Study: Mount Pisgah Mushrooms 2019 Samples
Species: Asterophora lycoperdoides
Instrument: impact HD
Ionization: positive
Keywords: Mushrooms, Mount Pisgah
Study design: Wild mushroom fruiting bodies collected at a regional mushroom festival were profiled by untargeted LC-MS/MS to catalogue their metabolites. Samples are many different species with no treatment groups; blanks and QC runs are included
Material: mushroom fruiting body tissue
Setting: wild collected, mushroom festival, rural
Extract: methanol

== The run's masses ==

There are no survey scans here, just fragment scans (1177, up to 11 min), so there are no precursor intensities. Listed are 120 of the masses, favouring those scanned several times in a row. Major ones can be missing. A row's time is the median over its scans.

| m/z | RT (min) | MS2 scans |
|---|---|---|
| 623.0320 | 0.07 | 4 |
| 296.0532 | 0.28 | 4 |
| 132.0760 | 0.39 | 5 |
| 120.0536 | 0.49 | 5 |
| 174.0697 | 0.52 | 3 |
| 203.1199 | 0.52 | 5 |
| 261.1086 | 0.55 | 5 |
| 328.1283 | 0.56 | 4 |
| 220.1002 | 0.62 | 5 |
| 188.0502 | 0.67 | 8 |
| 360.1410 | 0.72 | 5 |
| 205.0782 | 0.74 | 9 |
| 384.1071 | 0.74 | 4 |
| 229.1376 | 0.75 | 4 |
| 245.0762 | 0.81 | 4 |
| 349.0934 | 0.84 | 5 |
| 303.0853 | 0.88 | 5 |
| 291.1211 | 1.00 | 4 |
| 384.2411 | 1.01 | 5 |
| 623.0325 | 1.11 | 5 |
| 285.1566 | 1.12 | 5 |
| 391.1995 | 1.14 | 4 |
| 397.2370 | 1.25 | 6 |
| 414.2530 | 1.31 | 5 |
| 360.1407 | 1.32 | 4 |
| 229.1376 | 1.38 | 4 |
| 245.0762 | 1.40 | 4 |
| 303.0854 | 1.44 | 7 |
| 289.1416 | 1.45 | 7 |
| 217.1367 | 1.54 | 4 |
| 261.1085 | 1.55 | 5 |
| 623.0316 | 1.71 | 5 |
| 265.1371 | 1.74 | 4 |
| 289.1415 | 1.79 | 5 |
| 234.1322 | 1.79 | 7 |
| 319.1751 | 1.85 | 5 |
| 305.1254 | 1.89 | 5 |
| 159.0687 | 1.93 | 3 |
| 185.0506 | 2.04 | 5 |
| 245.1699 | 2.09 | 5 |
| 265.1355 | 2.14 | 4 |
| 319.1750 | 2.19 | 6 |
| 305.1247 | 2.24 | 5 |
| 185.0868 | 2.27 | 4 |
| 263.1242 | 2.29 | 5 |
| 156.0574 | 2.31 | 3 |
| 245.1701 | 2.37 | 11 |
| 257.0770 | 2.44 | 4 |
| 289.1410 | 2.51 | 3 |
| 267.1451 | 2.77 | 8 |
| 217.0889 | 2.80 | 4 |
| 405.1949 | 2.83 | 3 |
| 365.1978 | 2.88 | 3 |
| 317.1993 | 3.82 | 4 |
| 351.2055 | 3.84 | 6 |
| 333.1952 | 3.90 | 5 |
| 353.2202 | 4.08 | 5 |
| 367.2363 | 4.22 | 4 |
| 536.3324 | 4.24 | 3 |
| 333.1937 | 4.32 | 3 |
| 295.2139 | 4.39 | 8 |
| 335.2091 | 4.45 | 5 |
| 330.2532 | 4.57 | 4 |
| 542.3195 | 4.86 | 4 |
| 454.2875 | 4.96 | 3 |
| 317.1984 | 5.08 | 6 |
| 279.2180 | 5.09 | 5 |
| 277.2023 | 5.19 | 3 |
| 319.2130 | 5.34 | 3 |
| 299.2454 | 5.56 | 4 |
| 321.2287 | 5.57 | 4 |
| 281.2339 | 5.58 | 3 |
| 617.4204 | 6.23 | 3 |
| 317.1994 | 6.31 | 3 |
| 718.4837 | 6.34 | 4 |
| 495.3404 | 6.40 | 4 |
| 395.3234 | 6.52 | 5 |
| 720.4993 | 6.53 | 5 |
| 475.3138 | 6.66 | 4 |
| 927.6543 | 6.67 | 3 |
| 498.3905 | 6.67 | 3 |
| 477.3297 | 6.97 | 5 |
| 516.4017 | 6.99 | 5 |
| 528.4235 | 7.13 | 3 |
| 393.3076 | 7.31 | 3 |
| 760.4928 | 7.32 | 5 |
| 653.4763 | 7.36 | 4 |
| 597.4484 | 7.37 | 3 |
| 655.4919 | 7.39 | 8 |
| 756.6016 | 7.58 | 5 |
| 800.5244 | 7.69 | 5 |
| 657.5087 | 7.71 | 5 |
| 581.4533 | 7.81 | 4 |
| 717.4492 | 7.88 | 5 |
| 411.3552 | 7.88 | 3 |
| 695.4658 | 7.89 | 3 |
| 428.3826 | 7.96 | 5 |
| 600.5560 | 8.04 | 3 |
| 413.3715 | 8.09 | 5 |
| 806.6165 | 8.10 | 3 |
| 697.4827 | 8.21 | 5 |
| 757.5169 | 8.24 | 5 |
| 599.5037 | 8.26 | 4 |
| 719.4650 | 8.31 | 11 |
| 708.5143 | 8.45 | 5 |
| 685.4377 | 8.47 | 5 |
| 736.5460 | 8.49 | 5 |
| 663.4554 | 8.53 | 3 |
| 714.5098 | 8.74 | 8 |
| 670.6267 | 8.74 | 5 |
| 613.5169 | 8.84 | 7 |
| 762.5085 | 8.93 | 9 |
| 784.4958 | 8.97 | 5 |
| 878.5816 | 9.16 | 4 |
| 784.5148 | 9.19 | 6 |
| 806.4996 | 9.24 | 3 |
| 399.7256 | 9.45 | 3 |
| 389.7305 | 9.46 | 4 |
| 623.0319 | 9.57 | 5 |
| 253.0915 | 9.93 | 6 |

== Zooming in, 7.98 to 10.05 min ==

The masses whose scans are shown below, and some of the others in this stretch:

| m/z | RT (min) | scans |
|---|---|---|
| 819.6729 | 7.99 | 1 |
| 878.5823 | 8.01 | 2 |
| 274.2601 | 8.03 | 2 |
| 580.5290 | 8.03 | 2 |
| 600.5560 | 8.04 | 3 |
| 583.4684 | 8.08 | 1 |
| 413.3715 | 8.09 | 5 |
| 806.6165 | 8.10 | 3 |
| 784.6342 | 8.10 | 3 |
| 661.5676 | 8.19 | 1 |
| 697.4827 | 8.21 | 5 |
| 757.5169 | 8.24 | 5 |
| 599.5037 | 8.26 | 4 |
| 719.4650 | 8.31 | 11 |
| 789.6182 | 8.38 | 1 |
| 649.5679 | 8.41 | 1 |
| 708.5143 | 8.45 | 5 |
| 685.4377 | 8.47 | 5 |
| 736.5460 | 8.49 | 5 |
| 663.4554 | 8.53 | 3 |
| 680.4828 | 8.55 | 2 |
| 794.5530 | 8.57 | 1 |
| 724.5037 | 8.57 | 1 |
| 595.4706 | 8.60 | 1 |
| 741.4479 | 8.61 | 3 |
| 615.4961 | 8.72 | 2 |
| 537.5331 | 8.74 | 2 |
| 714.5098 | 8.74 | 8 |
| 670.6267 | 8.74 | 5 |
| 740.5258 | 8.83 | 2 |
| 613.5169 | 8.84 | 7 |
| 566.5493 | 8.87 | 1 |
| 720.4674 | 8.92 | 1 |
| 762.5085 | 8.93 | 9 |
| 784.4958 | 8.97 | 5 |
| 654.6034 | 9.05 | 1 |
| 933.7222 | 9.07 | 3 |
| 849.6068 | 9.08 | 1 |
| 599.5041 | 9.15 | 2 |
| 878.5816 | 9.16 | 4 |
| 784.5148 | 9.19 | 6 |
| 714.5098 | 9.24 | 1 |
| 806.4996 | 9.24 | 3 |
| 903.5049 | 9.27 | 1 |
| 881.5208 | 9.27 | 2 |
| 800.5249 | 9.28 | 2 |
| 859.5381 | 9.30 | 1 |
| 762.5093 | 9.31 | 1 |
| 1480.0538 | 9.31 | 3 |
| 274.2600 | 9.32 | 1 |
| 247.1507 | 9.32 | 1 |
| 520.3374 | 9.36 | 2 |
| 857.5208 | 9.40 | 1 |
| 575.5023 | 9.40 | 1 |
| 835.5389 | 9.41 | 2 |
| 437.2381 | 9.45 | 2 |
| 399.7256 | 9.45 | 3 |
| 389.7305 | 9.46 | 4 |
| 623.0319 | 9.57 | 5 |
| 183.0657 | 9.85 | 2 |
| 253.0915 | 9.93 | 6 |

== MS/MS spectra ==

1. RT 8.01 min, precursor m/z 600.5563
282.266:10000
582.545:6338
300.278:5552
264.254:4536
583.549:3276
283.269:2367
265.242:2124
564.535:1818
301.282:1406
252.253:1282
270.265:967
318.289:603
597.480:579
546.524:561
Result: Neutral losses: H2O to 582.545, 2 H2O to 564.535.

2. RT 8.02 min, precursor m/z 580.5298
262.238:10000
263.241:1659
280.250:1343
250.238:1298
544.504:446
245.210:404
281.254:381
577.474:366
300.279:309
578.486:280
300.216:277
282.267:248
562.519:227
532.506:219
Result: Formula candidates: C36H70NO4+ 0.86. The first would be C36H69NO4 as [M+H]+. If C36H70NO4+: assigned product ions: 262.238 C14H32NO3+, 245.210 C14H29O3+.

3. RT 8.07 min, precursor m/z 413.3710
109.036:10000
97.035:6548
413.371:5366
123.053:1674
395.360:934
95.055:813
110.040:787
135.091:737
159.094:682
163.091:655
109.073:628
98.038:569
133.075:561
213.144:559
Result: Low-mass fragments fit 135.091 C8H11N2+, 133.075 C8H9N2+.

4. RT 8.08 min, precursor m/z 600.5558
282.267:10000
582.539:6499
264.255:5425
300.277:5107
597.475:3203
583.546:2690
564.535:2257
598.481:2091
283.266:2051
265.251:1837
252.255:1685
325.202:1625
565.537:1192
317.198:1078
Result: Neutral losses: 2 H2O to 564.535.

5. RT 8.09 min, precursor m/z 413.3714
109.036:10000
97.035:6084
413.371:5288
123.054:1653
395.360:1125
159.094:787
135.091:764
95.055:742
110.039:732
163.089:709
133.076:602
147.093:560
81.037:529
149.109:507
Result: Neutral losses: H2O to 395.360. Low-mass fragments fit 133.076 C8H9N2+.

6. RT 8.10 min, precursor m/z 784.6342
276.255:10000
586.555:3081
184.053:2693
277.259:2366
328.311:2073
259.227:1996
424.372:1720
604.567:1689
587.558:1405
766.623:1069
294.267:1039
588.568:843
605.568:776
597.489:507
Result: Neutral losses: H2O to 766.623, C6H12O6 to 604.567.

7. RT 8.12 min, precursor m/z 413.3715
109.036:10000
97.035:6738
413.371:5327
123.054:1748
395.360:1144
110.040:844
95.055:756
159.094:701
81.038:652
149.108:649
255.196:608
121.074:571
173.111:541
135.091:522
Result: Neutral losses: H2O to 395.360. Low-mass fragments fit 135.091 C8H11N2+.

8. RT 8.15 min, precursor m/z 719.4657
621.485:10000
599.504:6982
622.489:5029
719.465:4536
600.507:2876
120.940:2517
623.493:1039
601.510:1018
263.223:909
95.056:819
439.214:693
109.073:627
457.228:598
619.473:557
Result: Peaks explained: 621.485 C39H66NaO4+, 599.504 C37H68NaO4+. A weak lead: PA 36:4, C39H69O8P, [M+Na]+. (p = 0.51)

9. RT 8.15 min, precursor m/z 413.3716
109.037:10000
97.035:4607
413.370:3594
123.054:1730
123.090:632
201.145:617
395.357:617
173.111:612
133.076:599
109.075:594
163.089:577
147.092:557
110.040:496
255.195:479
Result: Low-mass fragments fit 147.092 C9H11N2+, 133.076 C8H9N2+.

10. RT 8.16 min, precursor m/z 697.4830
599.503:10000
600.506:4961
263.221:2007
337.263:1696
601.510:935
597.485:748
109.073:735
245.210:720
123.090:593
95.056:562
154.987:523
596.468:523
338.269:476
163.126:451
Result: Assigned product ions: 599.503 C39H67O4+, 263.221 C14H31O4+. C39H70O8P+; most likely C39H69O8P as [M+H]+. No structure assigned. (p = 0.93) Likely class: Glycerophospholipids.

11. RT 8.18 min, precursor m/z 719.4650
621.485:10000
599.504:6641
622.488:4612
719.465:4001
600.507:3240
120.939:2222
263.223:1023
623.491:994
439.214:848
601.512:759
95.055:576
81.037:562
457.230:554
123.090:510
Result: Fragments: 621.485 C39H66NaO4+, 599.504 C37H68NaO4+. A weak lead: PA 36:4, C39H69O8P, [M+Na]+. (p = 0.51)

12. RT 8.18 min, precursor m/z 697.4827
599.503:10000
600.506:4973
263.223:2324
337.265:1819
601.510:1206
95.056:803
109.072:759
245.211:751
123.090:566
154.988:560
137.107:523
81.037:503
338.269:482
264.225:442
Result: Fragments: 599.503 C39H67O4+, 263.223 C14H31O4+, 245.211 C14H29O3+. C39H70O8P+; most likely C39H69O8P as [M+H]+. No structure assigned. (p = 0.94) Likely class: Glycerophospholipids.

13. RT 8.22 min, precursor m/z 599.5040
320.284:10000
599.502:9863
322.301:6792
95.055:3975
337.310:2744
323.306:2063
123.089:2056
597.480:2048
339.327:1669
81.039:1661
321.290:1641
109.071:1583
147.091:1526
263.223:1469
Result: Low-mass fragments fit 147.091 C9H11N2+.

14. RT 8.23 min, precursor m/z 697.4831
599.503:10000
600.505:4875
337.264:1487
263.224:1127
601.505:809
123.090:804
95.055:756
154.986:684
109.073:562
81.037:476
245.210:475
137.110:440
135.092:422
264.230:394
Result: Fragments: 599.503 C39H67O4+, 245.210 C14H29O3+. C39H70O8P+; most likely C39H69O8P as [M+H]+. No structure assigned. (p = 0.93) Likely class: Glycerophospholipids.

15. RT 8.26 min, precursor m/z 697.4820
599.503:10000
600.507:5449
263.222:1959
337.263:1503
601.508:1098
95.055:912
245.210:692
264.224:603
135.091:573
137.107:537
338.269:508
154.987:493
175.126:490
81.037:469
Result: Fragment formulas: 599.503 C39H67O4+, 263.222 C14H31O4+. C39H70O8P+; most likely C39H69O8P as [M+H]+. No structure assigned. (p = 0.93)

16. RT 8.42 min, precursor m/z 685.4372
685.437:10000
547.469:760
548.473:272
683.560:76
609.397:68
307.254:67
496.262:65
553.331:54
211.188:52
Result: Tentative composition C42H63NaO4P+. Another ion of the same compound would help confirm this.

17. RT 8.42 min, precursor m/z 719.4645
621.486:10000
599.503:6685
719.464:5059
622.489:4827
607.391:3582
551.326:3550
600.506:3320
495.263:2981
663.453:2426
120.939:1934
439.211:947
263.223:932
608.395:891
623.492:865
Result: Fragments: 621.486 C39H66NaO4+, 599.503 C37H68NaO4+, 263.223 C14H31O4+. Tentative composition C39H69NaO8P+. (p = 0.51)

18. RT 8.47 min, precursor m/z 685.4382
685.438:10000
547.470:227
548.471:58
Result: Tentative composition C42H63NaO4P+. Another ion of the same compound would help confirm this.

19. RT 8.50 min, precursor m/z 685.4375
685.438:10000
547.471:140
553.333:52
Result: Tentative composition C42H63NaO4P+. Another ion of the same compound would help confirm this.

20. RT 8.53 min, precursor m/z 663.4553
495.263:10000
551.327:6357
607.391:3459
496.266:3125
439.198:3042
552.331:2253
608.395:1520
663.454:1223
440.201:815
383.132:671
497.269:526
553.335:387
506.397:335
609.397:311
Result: Losses: C4H8 (butene) to 607.391. Level 2: Tris(2,4-di-tert-butylphenyl)phosphate | C42H63O4P | [M+H]+ | CC(C)(C)c1ccc(OP(=O)(Oc2ccc(C(C)(C)C)cc2C(C)(C)C)Oc2ccc(C(C)(C)C)cc2C(C)(C)C)c(C(C)(C)C)c1 A positional isomer or stereoisomer could give the same spectrum. (Organic phosphoric acids and derivatives)

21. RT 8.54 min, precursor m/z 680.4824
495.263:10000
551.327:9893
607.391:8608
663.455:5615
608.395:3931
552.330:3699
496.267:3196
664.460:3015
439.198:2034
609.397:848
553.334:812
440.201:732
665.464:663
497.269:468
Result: Appears at about the same time as scan 20, and together they fit one molecule, C42H63O4P, as [M+H]+ there and [M+NH4]+ here. Assigned ions: 663.455 C42H64O4P+, 607.391 C38H56O4P+, 551.327 C34H48O4P+, 495.263 C30H40O4P+. Likely Tris(2,4-di-tert-butylphenyl)phosphate, CC(C)(C)c1ccc(OP(=O)(Oc2ccc(C(C)(C)C)cc2C(C)(C)C)Oc2ccc(C(C)(C)C)cc2C(C)(C)C)c(C(C)(C)C)c1 (C42H63O4P, [M+NH4]+). (p = 0.80). Likely class: Organic phosphoric acids and derivatives.
Ranked candidates for C42H63O4P [M+NH4]+:
- Tris(2,4-di-tert-butylphenyl)phosphate, CC(C)(C)c1ccc(OP(=O)(Oc2ccc(C(C)(C)C)cc2C(C)(C)C)Oc2ccc(C(C)(C)C)cc2C(C)(C)C)c(C(C)(C)C)c1, p=80%
- something else, p=20%

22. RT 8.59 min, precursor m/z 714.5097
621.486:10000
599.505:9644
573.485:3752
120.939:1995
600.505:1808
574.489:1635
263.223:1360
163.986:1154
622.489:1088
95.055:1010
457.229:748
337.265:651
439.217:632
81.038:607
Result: [M+H]+ of PE 34:3, C39H72NO8P (rule-based lipid annotation). Sum composition; the individual chains are not resolved.

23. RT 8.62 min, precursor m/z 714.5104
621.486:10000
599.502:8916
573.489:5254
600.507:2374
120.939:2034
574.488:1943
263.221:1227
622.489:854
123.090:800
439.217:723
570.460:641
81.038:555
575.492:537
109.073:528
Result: Fragments: 621.486 C34H70O7P+, 573.489 C37H65O4+, 263.221 C14H31O4+. Lipid: PE 34:3 (C39H72NO8P, [M+H]+). Only the total of carbons and double bonds is known.

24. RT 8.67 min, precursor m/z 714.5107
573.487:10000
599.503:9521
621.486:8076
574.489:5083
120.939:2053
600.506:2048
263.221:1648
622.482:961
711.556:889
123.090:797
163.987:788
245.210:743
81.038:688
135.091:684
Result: Fragments: 621.486 C34H70O7P+, 573.487 C37H65O4+. phosphatidylethanolamine; PE 34:3; C39H72NO8P; [M+H]+. Sum composition; the individual chains are not resolved.

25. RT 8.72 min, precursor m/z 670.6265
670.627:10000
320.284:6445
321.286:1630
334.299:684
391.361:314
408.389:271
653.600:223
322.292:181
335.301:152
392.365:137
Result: Formula candidates: C43H80N3O2+ 0.59. The first would be C43H79N3O2 as [M+H]+.

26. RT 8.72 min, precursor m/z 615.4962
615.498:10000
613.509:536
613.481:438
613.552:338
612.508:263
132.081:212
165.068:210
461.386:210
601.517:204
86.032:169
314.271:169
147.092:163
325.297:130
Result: Low-mass fragments fit 147.092 C9H11N2+, 132.081 C9H10N+.

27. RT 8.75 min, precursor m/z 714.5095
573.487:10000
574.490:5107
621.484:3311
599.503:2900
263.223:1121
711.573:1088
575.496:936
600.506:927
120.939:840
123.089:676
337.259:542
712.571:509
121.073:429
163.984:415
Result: Fragment formulas: 621.484 C34H70O7P+, 573.487 C37H65O4+. PE 34:3, C39H72NO8P, [M+H]+; phosphatidylethanolamine by its class-specific fragments.

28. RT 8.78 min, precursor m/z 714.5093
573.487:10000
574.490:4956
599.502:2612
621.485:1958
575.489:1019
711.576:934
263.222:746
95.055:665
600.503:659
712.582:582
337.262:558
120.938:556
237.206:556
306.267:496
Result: Assigned product ions: 621.485 C34H70O7P+, 573.487 C37H65O4+, 263.222 C14H31O4+. PE 34:3, C39H72NO8P, [M+H]+; phosphatidylethanolamine by its class-specific fragments. Only the total of carbons and double bonds is known.

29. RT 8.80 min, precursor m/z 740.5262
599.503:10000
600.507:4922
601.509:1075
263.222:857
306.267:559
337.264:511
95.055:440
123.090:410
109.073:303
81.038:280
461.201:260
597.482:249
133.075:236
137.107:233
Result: Assigned ions: 599.503 C39H67O4+, 263.222 C14H31O4+. [M+H]+ of PE 36:4, C41H74NO8P (rule-based lipid annotation). Only the total of carbons and double bonds is known.

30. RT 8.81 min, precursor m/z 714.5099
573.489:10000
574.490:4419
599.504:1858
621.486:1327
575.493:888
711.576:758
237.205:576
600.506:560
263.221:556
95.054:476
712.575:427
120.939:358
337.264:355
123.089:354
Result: Assigned ions: 621.486 C34H70O7P+, 573.489 C37H65O4+, 263.221 C14H31O4+. PE 34:3, C39H72NO8P, [M+H]+; phosphatidylethanolamine by its class-specific fragments. Sum composition; the individual chains are not resolved.

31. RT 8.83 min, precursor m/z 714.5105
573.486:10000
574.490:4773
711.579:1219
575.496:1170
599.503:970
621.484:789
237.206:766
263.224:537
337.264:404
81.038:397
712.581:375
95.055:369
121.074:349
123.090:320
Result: Lipid: PE 34:3 (C39H72NO8P, [M+H]+). Sum composition; the individual chains are not resolved.

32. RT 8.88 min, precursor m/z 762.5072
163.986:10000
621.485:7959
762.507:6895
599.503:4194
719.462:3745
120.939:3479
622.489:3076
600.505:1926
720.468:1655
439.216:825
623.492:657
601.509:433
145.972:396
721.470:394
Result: Ion formula C41H74NNaO8P+; adduct and structure open. (p = 0.97) Likely class: Glycerophospholipids. Another ion of the same compound would help confirm this.

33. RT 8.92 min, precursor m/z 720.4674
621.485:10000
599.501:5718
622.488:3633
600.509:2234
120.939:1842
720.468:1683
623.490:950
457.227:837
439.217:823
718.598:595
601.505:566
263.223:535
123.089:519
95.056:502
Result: Probably PA 36:4, C39H69O8P, as [M+Na]+. The selected precursor is its M+1 isotope peak. (p = 0.81)

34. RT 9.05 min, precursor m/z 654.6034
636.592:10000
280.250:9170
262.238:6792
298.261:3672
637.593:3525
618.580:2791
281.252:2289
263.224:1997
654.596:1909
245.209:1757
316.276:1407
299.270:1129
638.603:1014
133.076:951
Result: Assigned product ions: 636.592 C40H78NO4+, 618.580 C40H76NO3+, 262.238 C14H32NO3+. C40H80NO5+; most likely C40H79NO5 as [M+H]+. No structure assigned. (p = 0.94) Likely class: Sphingolipids.

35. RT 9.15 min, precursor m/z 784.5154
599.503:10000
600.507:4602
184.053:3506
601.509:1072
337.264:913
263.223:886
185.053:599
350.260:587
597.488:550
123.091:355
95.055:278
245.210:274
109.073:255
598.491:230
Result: Fragments are those of a phosphatidylserine. Mass fits PS 36:4, C42H74NO10P, as [M+H]+. Only the total of carbons and double bonds is known.

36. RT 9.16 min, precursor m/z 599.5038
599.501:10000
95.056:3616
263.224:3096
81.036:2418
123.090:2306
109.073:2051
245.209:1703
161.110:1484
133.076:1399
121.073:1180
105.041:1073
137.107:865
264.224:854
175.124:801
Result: Low-mass fragments fit 137.107 C8H13N2+, 133.076 C8H9N2+.

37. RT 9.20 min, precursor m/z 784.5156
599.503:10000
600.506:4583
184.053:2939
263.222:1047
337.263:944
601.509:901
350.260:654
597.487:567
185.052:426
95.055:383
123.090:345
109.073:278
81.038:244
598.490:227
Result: Fragment formulas: 599.503 C39H67O4+, 263.222 C14H31O4+. Lipid: PS 36:4 (C42H74NO10P, [M+H]+). Sum composition; the individual chains are not resolved.

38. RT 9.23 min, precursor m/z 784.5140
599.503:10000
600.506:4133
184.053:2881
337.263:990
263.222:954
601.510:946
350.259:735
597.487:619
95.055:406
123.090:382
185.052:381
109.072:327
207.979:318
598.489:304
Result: Probably PS 34:1, C40H76NO10P, as [M+Na]+. Another ion of the same compound would help confirm this. (p = 0.76)

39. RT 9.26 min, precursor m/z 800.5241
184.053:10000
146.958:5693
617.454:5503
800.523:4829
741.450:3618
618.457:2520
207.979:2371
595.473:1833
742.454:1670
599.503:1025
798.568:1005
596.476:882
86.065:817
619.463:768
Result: Tentative composition C44H76NNaO8P+. This scan alone may not settle the call. (p = 0.58)

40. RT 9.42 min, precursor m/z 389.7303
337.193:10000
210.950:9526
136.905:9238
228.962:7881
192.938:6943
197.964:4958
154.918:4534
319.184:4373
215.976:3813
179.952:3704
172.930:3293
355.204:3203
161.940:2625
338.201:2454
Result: Reads as inorganic or metal-containing ion. (p = 0.80)

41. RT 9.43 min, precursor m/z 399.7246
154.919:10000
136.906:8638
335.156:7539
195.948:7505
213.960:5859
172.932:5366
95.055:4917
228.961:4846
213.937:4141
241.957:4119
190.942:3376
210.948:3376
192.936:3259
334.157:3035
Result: Reads as inorganic or metal-containing ion. (p = 0.80)

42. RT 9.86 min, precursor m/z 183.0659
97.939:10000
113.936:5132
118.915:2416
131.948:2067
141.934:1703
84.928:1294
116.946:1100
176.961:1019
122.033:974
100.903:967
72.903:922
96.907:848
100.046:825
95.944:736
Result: Reads as inorganic or metal-containing ion. (p = 0.80)

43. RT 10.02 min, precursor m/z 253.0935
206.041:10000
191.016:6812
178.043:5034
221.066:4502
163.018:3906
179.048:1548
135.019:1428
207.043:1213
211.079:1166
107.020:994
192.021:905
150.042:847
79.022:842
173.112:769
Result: Neutral losses: CH4O to 221.066.

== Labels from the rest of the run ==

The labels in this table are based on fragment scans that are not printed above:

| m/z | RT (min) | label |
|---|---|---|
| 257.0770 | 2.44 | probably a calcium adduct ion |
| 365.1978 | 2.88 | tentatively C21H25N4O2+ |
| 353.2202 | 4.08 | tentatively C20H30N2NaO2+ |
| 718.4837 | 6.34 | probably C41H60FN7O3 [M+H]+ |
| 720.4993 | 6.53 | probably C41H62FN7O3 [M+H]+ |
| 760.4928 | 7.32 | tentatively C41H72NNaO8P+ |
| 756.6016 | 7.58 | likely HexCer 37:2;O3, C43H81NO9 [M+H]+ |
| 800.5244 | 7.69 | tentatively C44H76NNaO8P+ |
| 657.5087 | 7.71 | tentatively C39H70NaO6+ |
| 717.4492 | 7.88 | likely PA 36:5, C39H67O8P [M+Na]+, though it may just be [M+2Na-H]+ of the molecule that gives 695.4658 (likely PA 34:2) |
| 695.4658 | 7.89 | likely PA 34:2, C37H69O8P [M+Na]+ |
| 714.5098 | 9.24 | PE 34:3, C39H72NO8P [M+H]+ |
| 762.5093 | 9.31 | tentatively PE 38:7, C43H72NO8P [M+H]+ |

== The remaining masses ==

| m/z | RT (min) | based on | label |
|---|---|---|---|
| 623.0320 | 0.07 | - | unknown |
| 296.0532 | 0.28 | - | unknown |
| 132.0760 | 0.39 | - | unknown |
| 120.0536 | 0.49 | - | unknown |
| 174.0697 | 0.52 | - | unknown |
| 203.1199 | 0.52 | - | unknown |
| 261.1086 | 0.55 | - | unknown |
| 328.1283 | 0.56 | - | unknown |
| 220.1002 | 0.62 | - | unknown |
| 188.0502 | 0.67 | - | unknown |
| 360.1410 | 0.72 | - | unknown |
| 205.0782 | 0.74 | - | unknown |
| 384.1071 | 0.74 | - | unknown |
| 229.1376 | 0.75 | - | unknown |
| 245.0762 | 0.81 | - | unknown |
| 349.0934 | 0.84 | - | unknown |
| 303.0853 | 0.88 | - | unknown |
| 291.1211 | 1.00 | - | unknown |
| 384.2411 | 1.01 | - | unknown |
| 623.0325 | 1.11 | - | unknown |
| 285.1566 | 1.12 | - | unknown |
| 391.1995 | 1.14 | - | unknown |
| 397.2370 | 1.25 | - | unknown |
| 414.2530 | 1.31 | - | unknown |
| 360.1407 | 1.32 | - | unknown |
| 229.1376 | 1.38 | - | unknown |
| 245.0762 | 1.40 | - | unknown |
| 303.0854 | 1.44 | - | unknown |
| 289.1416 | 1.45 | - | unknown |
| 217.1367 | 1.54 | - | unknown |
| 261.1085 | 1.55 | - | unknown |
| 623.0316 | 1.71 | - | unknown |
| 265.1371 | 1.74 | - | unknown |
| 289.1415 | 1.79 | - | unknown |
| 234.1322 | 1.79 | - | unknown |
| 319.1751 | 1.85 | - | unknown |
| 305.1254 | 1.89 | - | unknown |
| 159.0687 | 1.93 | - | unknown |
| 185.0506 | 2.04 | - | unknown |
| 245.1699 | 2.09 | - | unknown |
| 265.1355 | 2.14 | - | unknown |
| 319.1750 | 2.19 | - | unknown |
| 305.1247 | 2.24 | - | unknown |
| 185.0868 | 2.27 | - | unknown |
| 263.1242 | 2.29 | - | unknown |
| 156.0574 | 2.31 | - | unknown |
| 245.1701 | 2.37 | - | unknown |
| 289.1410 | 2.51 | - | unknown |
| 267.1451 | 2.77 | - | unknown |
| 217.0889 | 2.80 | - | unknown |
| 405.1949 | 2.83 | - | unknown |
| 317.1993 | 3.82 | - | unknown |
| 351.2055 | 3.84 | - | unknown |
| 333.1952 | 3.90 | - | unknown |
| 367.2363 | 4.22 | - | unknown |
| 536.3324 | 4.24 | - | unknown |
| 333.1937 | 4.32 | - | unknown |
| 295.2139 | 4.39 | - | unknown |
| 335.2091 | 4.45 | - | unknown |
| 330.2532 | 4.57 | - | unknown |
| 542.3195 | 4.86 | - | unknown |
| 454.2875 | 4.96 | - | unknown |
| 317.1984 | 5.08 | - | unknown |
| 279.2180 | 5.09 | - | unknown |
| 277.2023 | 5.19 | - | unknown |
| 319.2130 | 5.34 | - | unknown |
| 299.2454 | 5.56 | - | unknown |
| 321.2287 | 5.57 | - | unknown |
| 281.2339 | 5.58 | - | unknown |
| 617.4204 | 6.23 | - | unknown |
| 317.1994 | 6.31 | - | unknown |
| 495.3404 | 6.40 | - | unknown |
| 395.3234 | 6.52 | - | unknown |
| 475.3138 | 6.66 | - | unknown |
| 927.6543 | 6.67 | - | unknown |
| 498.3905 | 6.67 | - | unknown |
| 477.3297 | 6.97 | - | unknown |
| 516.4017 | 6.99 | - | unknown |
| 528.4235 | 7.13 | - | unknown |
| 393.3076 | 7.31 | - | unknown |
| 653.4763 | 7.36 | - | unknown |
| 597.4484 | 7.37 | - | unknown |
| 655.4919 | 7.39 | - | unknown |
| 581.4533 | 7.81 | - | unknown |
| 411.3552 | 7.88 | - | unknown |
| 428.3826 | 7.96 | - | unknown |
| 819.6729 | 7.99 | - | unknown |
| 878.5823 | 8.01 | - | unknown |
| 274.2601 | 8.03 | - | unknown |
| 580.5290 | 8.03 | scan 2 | unknown |
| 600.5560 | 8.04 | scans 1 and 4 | unknown |
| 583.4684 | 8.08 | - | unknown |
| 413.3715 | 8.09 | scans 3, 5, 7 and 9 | unknown |
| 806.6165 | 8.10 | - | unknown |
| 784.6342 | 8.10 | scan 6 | unknown |
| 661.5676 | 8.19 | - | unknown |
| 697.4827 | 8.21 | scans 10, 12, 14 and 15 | probably C39H69O8P [M+H]+ |
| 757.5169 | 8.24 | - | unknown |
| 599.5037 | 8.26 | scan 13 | unknown |
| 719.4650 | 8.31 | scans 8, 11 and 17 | tentatively PA 36:4, C39H69O8P [M+Na]+ |
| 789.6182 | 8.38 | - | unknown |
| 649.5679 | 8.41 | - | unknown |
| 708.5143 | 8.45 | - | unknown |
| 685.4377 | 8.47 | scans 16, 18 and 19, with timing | probably [M+Na]+ of the molecule that gives 663.4554 (putatively Tris(2,4-di-tert-butylphenyl)phosphate), usually a lab contaminant |
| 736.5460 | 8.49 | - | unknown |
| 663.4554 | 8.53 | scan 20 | putatively Tris(2,4-di-tert-butylphenyl)phosphate, C42H63O4P [M+H]+, usually a lab contaminant |
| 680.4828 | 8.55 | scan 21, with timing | probably [M+NH4]+ of the molecule that gives 663.4554 (putatively Tris(2,4-di-tert-butylphenyl)phosphate), usually a lab contaminant |
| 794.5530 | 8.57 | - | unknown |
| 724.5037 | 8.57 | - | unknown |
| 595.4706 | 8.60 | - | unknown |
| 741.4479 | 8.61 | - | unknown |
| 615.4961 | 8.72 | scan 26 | unknown |
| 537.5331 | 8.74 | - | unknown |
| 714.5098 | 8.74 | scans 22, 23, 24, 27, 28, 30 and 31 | PE 34:3, C39H72NO8P [M+H]+ |
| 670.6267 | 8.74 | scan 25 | unknown |
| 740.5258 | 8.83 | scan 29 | PE 36:4, C41H74NO8P [M+H]+ |
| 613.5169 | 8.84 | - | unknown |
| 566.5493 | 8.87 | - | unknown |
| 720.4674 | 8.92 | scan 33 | perhaps an isotope peak of C39H69NaO8P+ |
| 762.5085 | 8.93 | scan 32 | probably C41H74NNaO8P+ |
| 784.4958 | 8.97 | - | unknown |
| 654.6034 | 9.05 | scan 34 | probably C40H79NO5 [M+H]+ |
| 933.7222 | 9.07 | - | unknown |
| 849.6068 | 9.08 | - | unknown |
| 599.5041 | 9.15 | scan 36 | unknown |
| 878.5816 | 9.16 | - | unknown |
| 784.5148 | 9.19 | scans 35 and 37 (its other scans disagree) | PS 36:4, C42H74NO10P [M+H]+ |
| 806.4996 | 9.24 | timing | probably [M+Na]+ of the molecule that gives 784.5148 (PS 36:4) |
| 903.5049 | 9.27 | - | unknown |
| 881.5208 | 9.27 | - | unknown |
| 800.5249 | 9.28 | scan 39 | tentatively C44H76NNaO8P+ |
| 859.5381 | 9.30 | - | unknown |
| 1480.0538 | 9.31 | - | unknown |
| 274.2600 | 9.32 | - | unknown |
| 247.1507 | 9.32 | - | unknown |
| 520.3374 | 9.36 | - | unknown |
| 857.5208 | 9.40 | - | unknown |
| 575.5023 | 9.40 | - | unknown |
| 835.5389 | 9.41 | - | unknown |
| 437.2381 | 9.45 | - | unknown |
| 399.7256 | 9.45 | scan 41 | probably an inorganic or metal-containing ion |
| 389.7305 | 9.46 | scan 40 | probably an inorganic or metal-containing ion |
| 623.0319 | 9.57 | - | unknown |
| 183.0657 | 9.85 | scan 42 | probably an inorganic or metal-containing ion |
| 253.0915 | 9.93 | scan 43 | unknown |

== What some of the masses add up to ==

- At 8.53 min, 3 masses probably come from one molecule, putatively Tris(2,4-di-tert-butylphenyl)phosphate (C42H63O4P), usually a lab contaminant: 663.4554 [M+H]+, 685.4377 [M+Na]+ and 680.4828 [M+NH4]+.
- At 9.19 min, 2 masses probably come from one molecule, PS 36:4 (C42H74NO10P): 784.5148 [M+H]+ and 806.4996 [M+Na]+.